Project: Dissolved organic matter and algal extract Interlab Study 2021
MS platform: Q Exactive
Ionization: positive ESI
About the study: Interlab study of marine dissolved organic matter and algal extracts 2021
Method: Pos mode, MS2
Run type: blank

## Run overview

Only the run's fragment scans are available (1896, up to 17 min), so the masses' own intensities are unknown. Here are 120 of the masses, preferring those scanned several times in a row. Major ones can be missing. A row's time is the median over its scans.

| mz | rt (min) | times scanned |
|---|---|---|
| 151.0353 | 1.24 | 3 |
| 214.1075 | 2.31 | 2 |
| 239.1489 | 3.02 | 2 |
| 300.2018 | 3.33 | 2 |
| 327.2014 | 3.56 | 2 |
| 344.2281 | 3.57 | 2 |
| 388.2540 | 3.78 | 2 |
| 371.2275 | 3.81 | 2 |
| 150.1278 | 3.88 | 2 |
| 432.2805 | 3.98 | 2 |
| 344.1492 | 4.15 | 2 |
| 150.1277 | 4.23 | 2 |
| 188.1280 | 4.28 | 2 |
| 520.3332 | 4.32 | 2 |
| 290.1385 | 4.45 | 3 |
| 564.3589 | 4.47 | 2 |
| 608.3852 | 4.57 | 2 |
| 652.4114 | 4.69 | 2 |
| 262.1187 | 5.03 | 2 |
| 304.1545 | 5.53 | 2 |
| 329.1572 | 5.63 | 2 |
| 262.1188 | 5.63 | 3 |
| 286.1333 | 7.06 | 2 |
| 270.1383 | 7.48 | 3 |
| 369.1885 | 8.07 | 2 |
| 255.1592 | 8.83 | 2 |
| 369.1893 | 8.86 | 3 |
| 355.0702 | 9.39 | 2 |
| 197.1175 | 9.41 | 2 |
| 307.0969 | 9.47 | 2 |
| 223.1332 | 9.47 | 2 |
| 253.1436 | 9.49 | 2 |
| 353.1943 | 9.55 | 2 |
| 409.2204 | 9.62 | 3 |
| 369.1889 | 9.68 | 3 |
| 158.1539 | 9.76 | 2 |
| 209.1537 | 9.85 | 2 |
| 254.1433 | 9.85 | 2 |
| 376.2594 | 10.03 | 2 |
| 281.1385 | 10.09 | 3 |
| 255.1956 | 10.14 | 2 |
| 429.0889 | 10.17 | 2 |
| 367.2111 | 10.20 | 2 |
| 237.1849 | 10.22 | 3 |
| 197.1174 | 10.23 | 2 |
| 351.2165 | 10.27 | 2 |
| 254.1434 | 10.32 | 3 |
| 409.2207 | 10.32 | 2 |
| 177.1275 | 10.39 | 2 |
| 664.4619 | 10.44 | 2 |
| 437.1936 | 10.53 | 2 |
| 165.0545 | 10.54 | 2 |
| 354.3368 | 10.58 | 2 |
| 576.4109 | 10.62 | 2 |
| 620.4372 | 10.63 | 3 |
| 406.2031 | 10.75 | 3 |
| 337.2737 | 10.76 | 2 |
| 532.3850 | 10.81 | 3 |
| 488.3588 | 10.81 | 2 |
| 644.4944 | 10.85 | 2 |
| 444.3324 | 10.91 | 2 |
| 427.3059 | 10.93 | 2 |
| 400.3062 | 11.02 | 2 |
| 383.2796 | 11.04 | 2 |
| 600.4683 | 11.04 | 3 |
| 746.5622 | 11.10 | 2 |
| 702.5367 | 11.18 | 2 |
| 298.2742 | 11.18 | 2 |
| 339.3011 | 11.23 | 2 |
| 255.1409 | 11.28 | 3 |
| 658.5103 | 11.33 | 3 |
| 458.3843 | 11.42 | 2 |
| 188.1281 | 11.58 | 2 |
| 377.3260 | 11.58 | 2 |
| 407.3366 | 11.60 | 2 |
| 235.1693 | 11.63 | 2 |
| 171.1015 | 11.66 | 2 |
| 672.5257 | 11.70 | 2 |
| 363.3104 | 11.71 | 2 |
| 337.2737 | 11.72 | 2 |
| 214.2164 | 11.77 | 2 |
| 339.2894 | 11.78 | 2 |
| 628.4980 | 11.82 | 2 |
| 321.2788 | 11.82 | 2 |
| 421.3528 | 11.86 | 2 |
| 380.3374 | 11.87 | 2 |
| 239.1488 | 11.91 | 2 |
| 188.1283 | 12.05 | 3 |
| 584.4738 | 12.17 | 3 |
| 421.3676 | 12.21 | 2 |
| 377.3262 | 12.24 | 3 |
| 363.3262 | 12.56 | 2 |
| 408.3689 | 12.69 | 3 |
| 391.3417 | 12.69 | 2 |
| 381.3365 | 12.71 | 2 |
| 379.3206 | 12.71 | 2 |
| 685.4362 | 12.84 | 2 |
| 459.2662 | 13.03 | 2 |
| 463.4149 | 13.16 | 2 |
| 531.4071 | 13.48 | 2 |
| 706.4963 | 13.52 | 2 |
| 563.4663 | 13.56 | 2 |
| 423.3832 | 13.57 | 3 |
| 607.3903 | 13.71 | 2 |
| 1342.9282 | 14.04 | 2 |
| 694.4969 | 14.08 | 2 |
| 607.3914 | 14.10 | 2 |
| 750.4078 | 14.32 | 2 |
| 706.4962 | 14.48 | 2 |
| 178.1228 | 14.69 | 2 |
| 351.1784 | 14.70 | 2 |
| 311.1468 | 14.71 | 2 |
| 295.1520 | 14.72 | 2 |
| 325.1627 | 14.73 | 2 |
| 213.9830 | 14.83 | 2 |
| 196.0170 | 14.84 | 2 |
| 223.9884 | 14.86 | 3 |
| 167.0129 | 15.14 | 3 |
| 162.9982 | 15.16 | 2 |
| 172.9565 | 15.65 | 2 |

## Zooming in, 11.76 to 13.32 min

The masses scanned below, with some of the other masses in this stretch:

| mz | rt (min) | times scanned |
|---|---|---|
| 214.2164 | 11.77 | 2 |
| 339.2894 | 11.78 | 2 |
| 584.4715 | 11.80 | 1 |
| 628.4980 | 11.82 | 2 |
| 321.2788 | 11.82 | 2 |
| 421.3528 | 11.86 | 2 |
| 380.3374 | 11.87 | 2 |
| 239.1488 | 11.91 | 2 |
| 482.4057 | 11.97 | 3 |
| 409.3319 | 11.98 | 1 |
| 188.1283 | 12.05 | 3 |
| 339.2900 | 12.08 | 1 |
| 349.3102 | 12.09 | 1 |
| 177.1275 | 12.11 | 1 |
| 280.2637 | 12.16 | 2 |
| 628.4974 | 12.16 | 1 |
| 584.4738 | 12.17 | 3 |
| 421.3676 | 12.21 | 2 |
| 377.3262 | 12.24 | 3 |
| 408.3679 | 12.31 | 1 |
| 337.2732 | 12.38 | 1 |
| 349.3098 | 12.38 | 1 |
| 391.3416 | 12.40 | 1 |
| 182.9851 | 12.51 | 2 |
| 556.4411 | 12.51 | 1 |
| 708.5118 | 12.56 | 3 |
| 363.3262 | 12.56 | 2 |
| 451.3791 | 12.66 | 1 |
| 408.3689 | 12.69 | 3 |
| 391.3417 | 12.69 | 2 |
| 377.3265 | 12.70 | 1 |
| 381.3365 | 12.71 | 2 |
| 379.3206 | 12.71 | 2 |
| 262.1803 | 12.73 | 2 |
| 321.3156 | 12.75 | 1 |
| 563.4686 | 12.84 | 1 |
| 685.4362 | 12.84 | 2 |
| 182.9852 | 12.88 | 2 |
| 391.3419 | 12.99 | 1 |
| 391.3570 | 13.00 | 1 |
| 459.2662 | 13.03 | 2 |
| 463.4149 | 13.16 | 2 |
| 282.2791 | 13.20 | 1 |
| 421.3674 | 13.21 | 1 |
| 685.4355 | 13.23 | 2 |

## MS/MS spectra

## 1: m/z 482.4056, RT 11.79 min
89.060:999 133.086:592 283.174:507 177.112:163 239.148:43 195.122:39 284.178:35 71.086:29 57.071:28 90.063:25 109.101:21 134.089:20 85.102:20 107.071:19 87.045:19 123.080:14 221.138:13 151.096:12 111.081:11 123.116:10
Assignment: Ion C25H56NO7+, likely [M+NH4]+ of C25H52O7; structure open.
Peaks:
  239.148 = C10H23O6+
  283.174 = C12H27O7+
Chance of each structure for C25H52O7 [M+NH4]+:
  CCCCCCCCCCCCCOCCOCCOCCOCCOCCOCCO: 0.13
  CCCCCCCCCCCC(C)OCCOCCOCCOCCOCCOCCO (in silico): 0.07
  other: 0.80

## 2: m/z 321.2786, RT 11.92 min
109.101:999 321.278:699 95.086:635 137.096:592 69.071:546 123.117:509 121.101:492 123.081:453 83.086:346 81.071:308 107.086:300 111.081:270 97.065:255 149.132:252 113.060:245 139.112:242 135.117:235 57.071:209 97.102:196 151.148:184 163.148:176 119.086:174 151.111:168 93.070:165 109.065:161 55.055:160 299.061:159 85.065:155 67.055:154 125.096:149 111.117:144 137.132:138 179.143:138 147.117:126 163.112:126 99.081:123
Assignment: Composition C21H37O2+; not identified further.
Peaks:
  55.055 = C4H7+
  57.071 = C4H9+
  67.055 = C5H7+
  69.071 = C5H9+
  81.071 = C6H9+
  83.086 = C6H11+
  85.065 = C5H9O+
  93.070 = C7H9+
  95.086 = C7H11+
  97.065 = C6H9O+
  97.102 = C7H13+
  99.081 = C6H11O+
  107.086 = C8H11+
  109.065 = C7H9O+
  109.101 = C8H13+
  111.081 = C7H11O+
  111.117 = C8H15+
  113.060 = C6H9O2+
  119.086 = C9H11+
  137.132 = C10H17+
  139.112 = C9H15O+
  147.117 = C11H15+
  149.132 = C11H17+
  151.111 = C10H15O+
  151.148 = C11H19+
  163.112 = C11H15O+
  163.148 = C12H19+
  179.143 = C12H19O+
  321.278 = C21H37O2+ (precursor)

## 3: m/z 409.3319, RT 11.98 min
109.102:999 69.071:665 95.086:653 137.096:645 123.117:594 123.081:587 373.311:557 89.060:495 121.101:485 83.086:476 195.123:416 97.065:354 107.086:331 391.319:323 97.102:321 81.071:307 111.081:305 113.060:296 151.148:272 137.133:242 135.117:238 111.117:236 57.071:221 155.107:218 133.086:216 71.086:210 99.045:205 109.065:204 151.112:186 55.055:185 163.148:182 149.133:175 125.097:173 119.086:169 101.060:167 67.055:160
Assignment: Composition C25H45O4+; not identified further.
Peaks:
  55.055 = C4H7+
  57.071 = C4H9+
  67.055 = C5H7+
  69.071 = C5H9+
  71.086 = C5H11+
  81.071 = C6H9+
  83.086 = C6H11+
  95.086 = C7H11+
  97.065 = C6H9O+
  97.102 = C7H13+
  99.045 = C5H7O2+
  101.060 = C5H9O2+
  107.086 = C8H11+
  109.065 = C7H9O+
  109.102 = C8H13+
  111.081 = C7H11O+
  111.117 = C8H15+
  113.060 = C6H9O2+
  119.086 = C9H11+
  137.133 = C10H17+
  149.133 = C11H17+
  151.112 = C10H15O+
  151.148 = C11H19+
  155.107 = C9H15O2+
  163.148 = C12H19+
  373.311 = C25H41O2+
  391.319 = C25H43O3+

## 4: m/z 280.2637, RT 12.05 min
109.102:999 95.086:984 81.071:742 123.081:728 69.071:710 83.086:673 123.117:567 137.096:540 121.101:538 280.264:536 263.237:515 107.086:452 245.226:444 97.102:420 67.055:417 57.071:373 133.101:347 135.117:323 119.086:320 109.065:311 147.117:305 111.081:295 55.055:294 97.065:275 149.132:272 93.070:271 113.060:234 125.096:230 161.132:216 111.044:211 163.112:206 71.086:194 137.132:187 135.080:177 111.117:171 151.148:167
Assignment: Tentatively the lipid FA 18:2 amide (C18H33NO, [M+H]+).
Peaks:
  55.055 = C4H7+
  57.071 = C4H9+
  67.055 = C5H7+
  69.071 = C5H9+
  71.086 = C5H11+
  81.071 = C6H9+
  83.086 = C6H11+
  93.070 = C7H9+
  95.086 = C7H11+
  97.065 = C6H9O+
  97.102 = C7H13+
  107.086 = C8H11+
  109.065 = C7H9O+
  109.102 = C8H13+
  111.081 = C7H11O+
  111.117 = C8H15+
  119.086 = C9H11+
  133.101 = C10H13+
  135.080 = C9H11O+
  137.132 = C10H17+
  147.117 = C11H15+
  149.132 = C11H17+
  151.148 = C11H19+
  245.226 = C18H29+
  263.237 = C18H31O+
  280.264 = C18H34NO+ (precursor)

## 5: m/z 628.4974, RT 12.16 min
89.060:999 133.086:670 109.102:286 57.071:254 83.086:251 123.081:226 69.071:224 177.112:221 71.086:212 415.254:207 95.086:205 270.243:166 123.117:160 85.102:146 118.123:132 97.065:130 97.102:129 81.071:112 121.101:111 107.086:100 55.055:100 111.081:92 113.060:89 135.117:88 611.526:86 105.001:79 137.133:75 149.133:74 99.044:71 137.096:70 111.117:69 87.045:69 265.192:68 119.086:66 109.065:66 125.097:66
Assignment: Low-mass fragments fit 118.123 C6H16NO+, 111.117 C8H15+, 97.102 C7H13+, 89.060 C4H9O2+, 87.045 C4H7O2+, 85.102 C6H13+, 83.086 C6H11+, 81.071 C6H9+, 71.086 C5H11+, 69.071 C5H9+, 57.071 C4H9+, 55.055 C4H7+. No confident formula. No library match.

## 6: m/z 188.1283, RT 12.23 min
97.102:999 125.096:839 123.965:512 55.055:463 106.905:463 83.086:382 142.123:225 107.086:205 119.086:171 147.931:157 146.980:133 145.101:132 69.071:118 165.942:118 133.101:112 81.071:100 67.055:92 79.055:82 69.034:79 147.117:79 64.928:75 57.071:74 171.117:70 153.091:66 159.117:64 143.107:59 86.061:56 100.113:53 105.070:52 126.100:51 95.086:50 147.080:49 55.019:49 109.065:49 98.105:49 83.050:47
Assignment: Composition C9H18NO3+; not identified further.
Peaks:
  55.019 = C3H3O+
  55.055 = C4H7+
  57.071 = C4H9+
  67.055 = C5H7+
  69.034 = C4H5O+
  69.071 = C5H9+
  79.055 = C6H7+
  81.071 = C6H9+
  83.050 = C5H7O+
  83.086 = C6H11+
  95.086 = C7H11+
  97.102 = C7H13+
  105.070 = C8H9+
  107.086 = C8H11+
  109.065 = C7H9O+
  143.107 = C8H15O2+
  153.091 = C9H13O2+

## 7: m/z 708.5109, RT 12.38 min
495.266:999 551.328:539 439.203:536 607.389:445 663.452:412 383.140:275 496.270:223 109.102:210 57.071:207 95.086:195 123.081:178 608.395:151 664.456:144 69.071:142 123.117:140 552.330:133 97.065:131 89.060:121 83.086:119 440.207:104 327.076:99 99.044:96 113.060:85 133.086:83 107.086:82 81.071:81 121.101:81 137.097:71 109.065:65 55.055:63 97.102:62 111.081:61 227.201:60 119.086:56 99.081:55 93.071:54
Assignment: Precursor loses C2H7N to 663.452. Low-mass fragments fit 97.102 C7H13+, 93.071 C7H9+, 89.060 C4H9O2+, 83.086 C6H11+, 69.071 C5H9+, 57.071 C4H9+, 55.055 C4H7+. No confident formula. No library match.

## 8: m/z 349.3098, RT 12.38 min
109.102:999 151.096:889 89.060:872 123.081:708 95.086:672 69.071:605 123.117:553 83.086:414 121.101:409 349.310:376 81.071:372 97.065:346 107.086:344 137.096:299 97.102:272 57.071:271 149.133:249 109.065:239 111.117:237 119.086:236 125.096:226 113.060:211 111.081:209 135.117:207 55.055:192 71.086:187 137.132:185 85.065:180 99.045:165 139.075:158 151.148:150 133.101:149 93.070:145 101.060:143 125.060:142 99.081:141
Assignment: Composition C23H41O2+; not identified further.
Peaks:
  55.055 = C4H7+
  57.071 = C4H9+
  69.071 = C5H9+
  71.086 = C5H11+
  81.071 = C6H9+
  83.086 = C6H11+
  85.065 = C5H9O+
  93.070 = C7H9+
  95.086 = C7H11+
  97.065 = C6H9O+
  97.102 = C7H13+
  99.045 = C5H7O2+
  99.081 = C6H11O+
  101.060 = C5H9O2+
  107.086 = C8H11+
  109.065 = C7H9O+
  109.102 = C8H13+
  111.081 = C7H11O+
  111.117 = C8H15+
  113.060 = C6H9O2+
  119.086 = C9H11+
  125.060 = C7H9O2+
  133.101 = C10H13+
  137.132 = C10H17+
  139.075 = C8H11O2+
  149.133 = C11H17+
  151.148 = C11H19+
  349.310 = C23H41O2+ (precursor)

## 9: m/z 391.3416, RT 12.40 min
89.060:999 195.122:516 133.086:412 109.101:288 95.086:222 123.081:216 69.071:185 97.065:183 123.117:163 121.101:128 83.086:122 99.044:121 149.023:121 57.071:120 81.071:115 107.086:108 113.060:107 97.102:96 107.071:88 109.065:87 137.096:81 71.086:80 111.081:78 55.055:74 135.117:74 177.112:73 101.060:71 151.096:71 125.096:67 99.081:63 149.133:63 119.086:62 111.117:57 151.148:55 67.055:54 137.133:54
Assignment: Ion C22H47O5+, likely [M+H]+ of C22H46O5; structure open.
Peaks:
  55.055 = C4H7+
  57.071 = C4H9+
  67.055 = C5H7+
  69.071 = C5H9+
  71.086 = C5H11+
  81.071 = C6H9+
  83.086 = C6H11+
  95.086 = C7H11+
  97.065 = C6H9O+
  97.102 = C7H13+
  99.044 = C5H7O2+
  99.081 = C6H11O+
  101.060 = C5H9O2+
  107.071 = C4H11O3+
  107.086 = C8H11+
  109.065 = C7H9O+
  109.101 = C8H13+
  111.081 = C7H11O+
  111.117 = C8H15+
  113.060 = C6H9O2+
  119.086 = C9H11+
  137.133 = C10H17+
  149.133 = C11H17+
  151.096 = C6H15O4+
  151.148 = C11H19+
  195.122 = C8H19O5+
Chance of each structure for C22H46O5 [M+H]+:
  2-[2-[2-(2-tetradecoxyethoxy)ethoxy]ethoxy]ethanol, CCCCCCCCCCCCCCOCCOCCOCCOCCO: 0.27
  other: 0.73

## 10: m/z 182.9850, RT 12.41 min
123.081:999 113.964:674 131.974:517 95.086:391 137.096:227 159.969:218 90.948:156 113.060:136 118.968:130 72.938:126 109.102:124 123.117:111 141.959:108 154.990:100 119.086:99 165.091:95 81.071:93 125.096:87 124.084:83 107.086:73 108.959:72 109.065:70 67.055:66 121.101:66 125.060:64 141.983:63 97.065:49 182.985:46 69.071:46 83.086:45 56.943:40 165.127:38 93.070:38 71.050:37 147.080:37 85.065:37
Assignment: Likely inorganic or metal-containing ion.

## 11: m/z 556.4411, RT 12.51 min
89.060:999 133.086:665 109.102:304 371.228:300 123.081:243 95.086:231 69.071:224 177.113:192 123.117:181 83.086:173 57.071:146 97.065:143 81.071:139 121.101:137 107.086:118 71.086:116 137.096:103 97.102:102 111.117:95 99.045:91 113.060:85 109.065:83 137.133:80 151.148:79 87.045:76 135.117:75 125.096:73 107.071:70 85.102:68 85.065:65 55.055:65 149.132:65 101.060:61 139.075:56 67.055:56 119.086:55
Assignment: Low-mass fragments fit 111.117 C8H15+, 97.102 C7H13+, 89.060 C4H9O2+, 87.045 C4H7O2+, 85.102 C6H13+, 83.086 C6H11+, 81.071 C6H9+, 71.086 C5H11+, 69.071 C5H9+, 67.055 C5H7+, 57.071 C4H9+, 55.055 C4H7+. No confident formula. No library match.

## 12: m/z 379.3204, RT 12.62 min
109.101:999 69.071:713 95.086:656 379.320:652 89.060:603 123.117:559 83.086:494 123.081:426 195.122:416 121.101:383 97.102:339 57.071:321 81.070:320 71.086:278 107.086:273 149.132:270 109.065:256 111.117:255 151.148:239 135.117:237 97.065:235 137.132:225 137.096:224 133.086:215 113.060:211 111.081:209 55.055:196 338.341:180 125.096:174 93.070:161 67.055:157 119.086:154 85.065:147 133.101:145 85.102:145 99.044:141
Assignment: Best ion formula, uncertain: C24H43O3+.
Peaks:
  55.055 = C4H7+
  57.071 = C4H9+
  67.055 = C5H7+
  69.071 = C5H9+
  71.086 = C5H11+
  81.070 = C6H9+
  83.086 = C6H11+
  85.065 = C5H9O+
  85.102 = C6H13+
  93.070 = C7H9+
  95.086 = C7H11+
  97.065 = C6H9O+
  97.102 = C7H13+
  99.044 = C5H7O2+
  107.086 = C8H11+
  109.065 = C7H9O+
  109.101 = C8H13+
  111.081 = C7H11O+
  111.117 = C8H15+
  113.060 = C6H9O2+
  119.086 = C9H11+
  133.101 = C10H13+
  137.132 = C10H17+
  149.132 = C11H17+
  151.148 = C11H19+
  379.320 = C24H43O3+ (precursor)

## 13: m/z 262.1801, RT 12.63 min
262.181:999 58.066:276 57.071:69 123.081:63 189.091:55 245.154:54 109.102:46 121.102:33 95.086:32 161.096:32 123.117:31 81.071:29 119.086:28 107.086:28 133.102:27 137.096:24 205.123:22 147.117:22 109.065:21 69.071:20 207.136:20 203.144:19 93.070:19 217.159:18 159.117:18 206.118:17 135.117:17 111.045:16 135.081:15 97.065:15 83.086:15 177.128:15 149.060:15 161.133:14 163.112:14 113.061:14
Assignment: Best ion formula, uncertain: C16H24NO2+.
Peaks:
  57.071 = C4H9+
  58.066 = C3H8N+
  69.071 = C5H9+
  81.071 = C6H9+
  83.086 = C6H11+
  93.070 = C7H9+
  95.086 = C7H11+
  97.065 = C6H9O+
  107.086 = C8H11+
  109.065 = C7H9O+
  109.102 = C8H13+
  111.045 = C6H7O2+
  113.061 = C6H9O2+
  119.086 = C9H11+
  133.102 = C10H13+
  135.081 = C9H11O+
  147.117 = C11H15+
  149.060 = C9H9O2+
  159.117 = C12H15+
  161.096 = C11H13O+
  161.133 = C12H17+
  163.112 = C11H15O+
  177.128 = C12H17O+
  189.091 = C12H13O2+
  203.144 = C14H19O+
  205.123 = C13H17O2+
  206.118 = C12H16NO2+
  217.159 = C15H21O+
  245.154 = C16H21O2+
  262.181 = C16H24NO2+ (precursor)

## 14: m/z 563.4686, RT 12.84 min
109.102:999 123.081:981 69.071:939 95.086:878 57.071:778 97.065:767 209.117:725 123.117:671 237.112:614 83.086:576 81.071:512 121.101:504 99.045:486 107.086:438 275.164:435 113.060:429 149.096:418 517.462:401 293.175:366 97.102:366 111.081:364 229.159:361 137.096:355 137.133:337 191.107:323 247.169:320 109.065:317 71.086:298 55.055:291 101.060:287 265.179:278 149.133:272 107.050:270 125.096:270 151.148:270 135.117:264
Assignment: Precursor loses CH2O2 to 517.462. Formula candidates: C35H63O5+ 0.76. If right, neutral C35H62O5, [M+H]+. If C35H63O5+: assigned ions: 517.462 C34H61O3+, 293.175 C17H25O4+, 275.164 C17H23O3+, 265.179 C16H25O3+, 247.169 C16H23O2+, 237.112 C13H17O4+, 229.159 C16H21O+, 209.117 C12H17O3+, 191.107 C12H15O2+, 151.148 C11H19+, 149.133 C11H17+, 149.096 C10H13O+, 137.133 C10H17+, 113.060 C6H9O2+, 111.081 C7H11O+, 109.102 C8H13+, 109.065 C7H9O+, 107.086 C8H11+, 107.050 C7H7O+, 101.060 C5H9O2+, 99.045 C5H7O2+, 97.102 C7H13+, 97.065 C6H9O+, 95.086 C7H11+, 83.086 C6H11+, 81.071 C6H9+, 71.086 C5H11+, 69.071 C5H9+, 57.071 C4H9+, 55.055 C4H7+. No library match.

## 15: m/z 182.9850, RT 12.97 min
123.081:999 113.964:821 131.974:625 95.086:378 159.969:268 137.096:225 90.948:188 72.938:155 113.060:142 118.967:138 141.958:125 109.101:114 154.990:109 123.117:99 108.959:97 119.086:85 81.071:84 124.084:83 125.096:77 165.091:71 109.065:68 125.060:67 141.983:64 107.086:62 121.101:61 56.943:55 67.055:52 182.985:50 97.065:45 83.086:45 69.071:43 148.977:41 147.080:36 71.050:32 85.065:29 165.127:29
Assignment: Likely inorganic or metal-containing ion.

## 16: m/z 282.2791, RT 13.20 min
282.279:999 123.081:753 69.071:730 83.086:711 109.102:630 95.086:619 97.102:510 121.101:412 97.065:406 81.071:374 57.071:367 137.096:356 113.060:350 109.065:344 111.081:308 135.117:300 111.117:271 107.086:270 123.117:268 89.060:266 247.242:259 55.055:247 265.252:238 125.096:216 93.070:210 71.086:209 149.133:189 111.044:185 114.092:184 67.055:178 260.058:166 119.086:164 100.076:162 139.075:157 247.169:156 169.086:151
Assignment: Composition C18H36NO+; not identified further. May be an in-source fragment.
Peaks:
  55.055 = C4H7+
  57.071 = C4H9+
  67.055 = C5H7+
  69.071 = C5H9+
  71.086 = C5H11+
  81.071 = C6H9+
  83.086 = C6H11+
  93.070 = C7H9+
  95.086 = C7H11+
  97.065 = C6H9O+
  97.102 = C7H13+
  100.076 = C5H10NO+
  107.086 = C8H11+
  109.065 = C7H9O+
  109.102 = C8H13+
  111.081 = C7H11O+
  111.117 = C8H15+
  114.092 = C6H12NO+
  119.086 = C9H11+
  149.133 = C11H17+
  247.242 = C18H31+
  265.252 = C18H33O+
  282.279 = C18H36NO+ (precursor)

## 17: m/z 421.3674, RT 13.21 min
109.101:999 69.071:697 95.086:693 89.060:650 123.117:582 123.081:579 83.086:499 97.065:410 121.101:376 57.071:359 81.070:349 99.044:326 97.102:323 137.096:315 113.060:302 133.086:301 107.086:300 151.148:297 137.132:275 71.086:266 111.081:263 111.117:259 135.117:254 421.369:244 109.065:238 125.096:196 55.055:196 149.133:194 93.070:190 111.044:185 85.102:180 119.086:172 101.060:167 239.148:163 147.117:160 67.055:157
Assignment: Ion C27H49O3+, likely [M+H]+ of C27H48O3; structure open.
Peaks:
  55.055 = C4H7+
  57.071 = C4H9+
  67.055 = C5H7+
  69.071 = C5H9+
  71.086 = C5H11+
  81.070 = C6H9+
  83.086 = C6H11+
  85.102 = C6H13+
  93.070 = C7H9+
  95.086 = C7H11+
  97.065 = C6H9O+
  97.102 = C7H13+
  99.044 = C5H7O2+
  101.060 = C5H9O2+
  107.086 = C8H11+
  109.065 = C7H9O+
  109.101 = C8H13+
  111.044 = C6H7O2+
  111.081 = C7H11O+
  111.117 = C8H15+
  113.060 = C6H9O2+
  119.086 = C9H11+
  137.132 = C10H17+
  147.117 = C11H15+
  149.133 = C11H17+
  151.148 = C11H19+
  421.369 = C27H49O3+ (precursor)

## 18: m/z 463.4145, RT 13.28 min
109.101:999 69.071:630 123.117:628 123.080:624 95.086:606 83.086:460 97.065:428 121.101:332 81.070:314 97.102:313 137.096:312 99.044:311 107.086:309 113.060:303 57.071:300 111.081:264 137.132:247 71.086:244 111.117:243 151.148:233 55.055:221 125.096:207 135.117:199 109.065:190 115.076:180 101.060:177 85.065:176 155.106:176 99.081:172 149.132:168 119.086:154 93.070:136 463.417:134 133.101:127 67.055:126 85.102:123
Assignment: Best ion formula, uncertain: C30H55O3+.
Peaks:
  55.055 = C4H7+
  57.071 = C4H9+
  67.055 = C5H7+
  69.071 = C5H9+
  71.086 = C5H11+
  81.070 = C6H9+
  83.086 = C6H11+
  85.065 = C5H9O+
  85.102 = C6H13+
  93.070 = C7H9+
  95.086 = C7H11+
  97.065 = C6H9O+
  97.102 = C7H13+
  99.044 = C5H7O2+
  99.081 = C6H11O+
  101.060 = C5H9O2+
  107.086 = C8H11+
  109.065 = C7H9O+
  109.101 = C8H13+
  111.081 = C7H11O+
  111.117 = C8H15+
  113.060 = C6H9O2+
  115.076 = C6H11O2+
  119.086 = C9H11+
  133.101 = C10H13+
  137.132 = C10H17+
  149.132 = C11H17+
  151.148 = C11H19+
  155.106 = C9H15O2+
  463.417 = C30H55O3+ (precursor)

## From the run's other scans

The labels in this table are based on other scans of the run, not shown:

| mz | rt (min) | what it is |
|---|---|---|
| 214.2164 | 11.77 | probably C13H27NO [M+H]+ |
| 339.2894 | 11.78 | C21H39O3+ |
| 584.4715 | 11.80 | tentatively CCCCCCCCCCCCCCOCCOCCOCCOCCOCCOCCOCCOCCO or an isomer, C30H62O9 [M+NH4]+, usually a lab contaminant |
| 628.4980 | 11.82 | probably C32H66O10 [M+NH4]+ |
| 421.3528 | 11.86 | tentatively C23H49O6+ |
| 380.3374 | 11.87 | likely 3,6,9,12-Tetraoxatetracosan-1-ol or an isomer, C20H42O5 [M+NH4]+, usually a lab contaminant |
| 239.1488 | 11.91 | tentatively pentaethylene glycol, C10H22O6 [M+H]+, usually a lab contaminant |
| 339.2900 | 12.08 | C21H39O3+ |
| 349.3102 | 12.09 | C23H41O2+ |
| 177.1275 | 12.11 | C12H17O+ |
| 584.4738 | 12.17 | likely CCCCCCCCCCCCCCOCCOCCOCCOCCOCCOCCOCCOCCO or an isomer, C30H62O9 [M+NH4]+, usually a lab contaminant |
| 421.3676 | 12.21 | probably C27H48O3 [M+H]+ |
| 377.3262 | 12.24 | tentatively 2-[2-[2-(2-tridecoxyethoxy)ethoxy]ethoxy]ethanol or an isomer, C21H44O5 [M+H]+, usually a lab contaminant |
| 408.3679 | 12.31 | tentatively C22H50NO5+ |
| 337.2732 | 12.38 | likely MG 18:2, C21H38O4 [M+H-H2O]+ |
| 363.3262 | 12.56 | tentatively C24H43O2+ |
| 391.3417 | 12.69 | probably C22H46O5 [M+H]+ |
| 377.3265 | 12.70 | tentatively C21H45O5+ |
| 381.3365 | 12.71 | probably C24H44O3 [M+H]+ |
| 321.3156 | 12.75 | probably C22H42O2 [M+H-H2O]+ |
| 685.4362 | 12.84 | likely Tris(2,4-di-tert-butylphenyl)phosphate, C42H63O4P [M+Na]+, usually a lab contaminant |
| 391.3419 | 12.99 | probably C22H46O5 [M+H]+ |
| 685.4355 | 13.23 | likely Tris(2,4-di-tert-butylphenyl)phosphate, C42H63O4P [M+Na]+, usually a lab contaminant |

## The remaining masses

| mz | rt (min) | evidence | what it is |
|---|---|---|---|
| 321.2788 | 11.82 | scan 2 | C21H37O2+ |
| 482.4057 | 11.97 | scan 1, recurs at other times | probably C25H52O7 [M+NH4]+ (perhaps background, or a peak's tail) |
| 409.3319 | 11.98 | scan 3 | C25H45O4+ |
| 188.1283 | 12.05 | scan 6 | C9H18NO3+ |
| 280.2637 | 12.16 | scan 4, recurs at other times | tentatively FA 18:2 amide, C18H33NO [M+H]+ (perhaps background, or a peak's tail) |
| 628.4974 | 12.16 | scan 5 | no label |
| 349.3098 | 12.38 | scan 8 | C23H41O2+ |
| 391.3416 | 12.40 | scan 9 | probably C22H46O5 [M+H]+ |
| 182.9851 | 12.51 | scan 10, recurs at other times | probably an inorganic or metal-containing ion (perhaps background, or a peak's tail) |
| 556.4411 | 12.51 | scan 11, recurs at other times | no label (perhaps background, or a peak's tail) |
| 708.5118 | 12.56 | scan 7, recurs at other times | no label (perhaps background, or a peak's tail) |
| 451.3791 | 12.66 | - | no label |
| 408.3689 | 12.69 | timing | probably [M+NH4]+ of the molecule that gives 391.3417 (C22H46O5) |
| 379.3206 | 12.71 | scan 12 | tentatively C24H43O3+ |
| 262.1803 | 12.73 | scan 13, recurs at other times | tentatively C16H24NO2+ (perhaps background, or a peak's tail) |
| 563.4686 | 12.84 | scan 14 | no label |
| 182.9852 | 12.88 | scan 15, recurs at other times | probably an inorganic or metal-containing ion (perhaps background, or a peak's tail) |
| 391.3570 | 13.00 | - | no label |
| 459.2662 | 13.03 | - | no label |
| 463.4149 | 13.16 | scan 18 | tentatively C30H55O3+ |
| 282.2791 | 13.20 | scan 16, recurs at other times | C18H36NO+ (perhaps background, or a peak's tail) |
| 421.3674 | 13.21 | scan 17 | probably C27H48O3 [M+H]+ |

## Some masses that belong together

- At 12.69 min, 2 masses probably come from one molecule, C22H46O5: 391.3417 [M+H]+ and 408.3689 [M+NH4]+.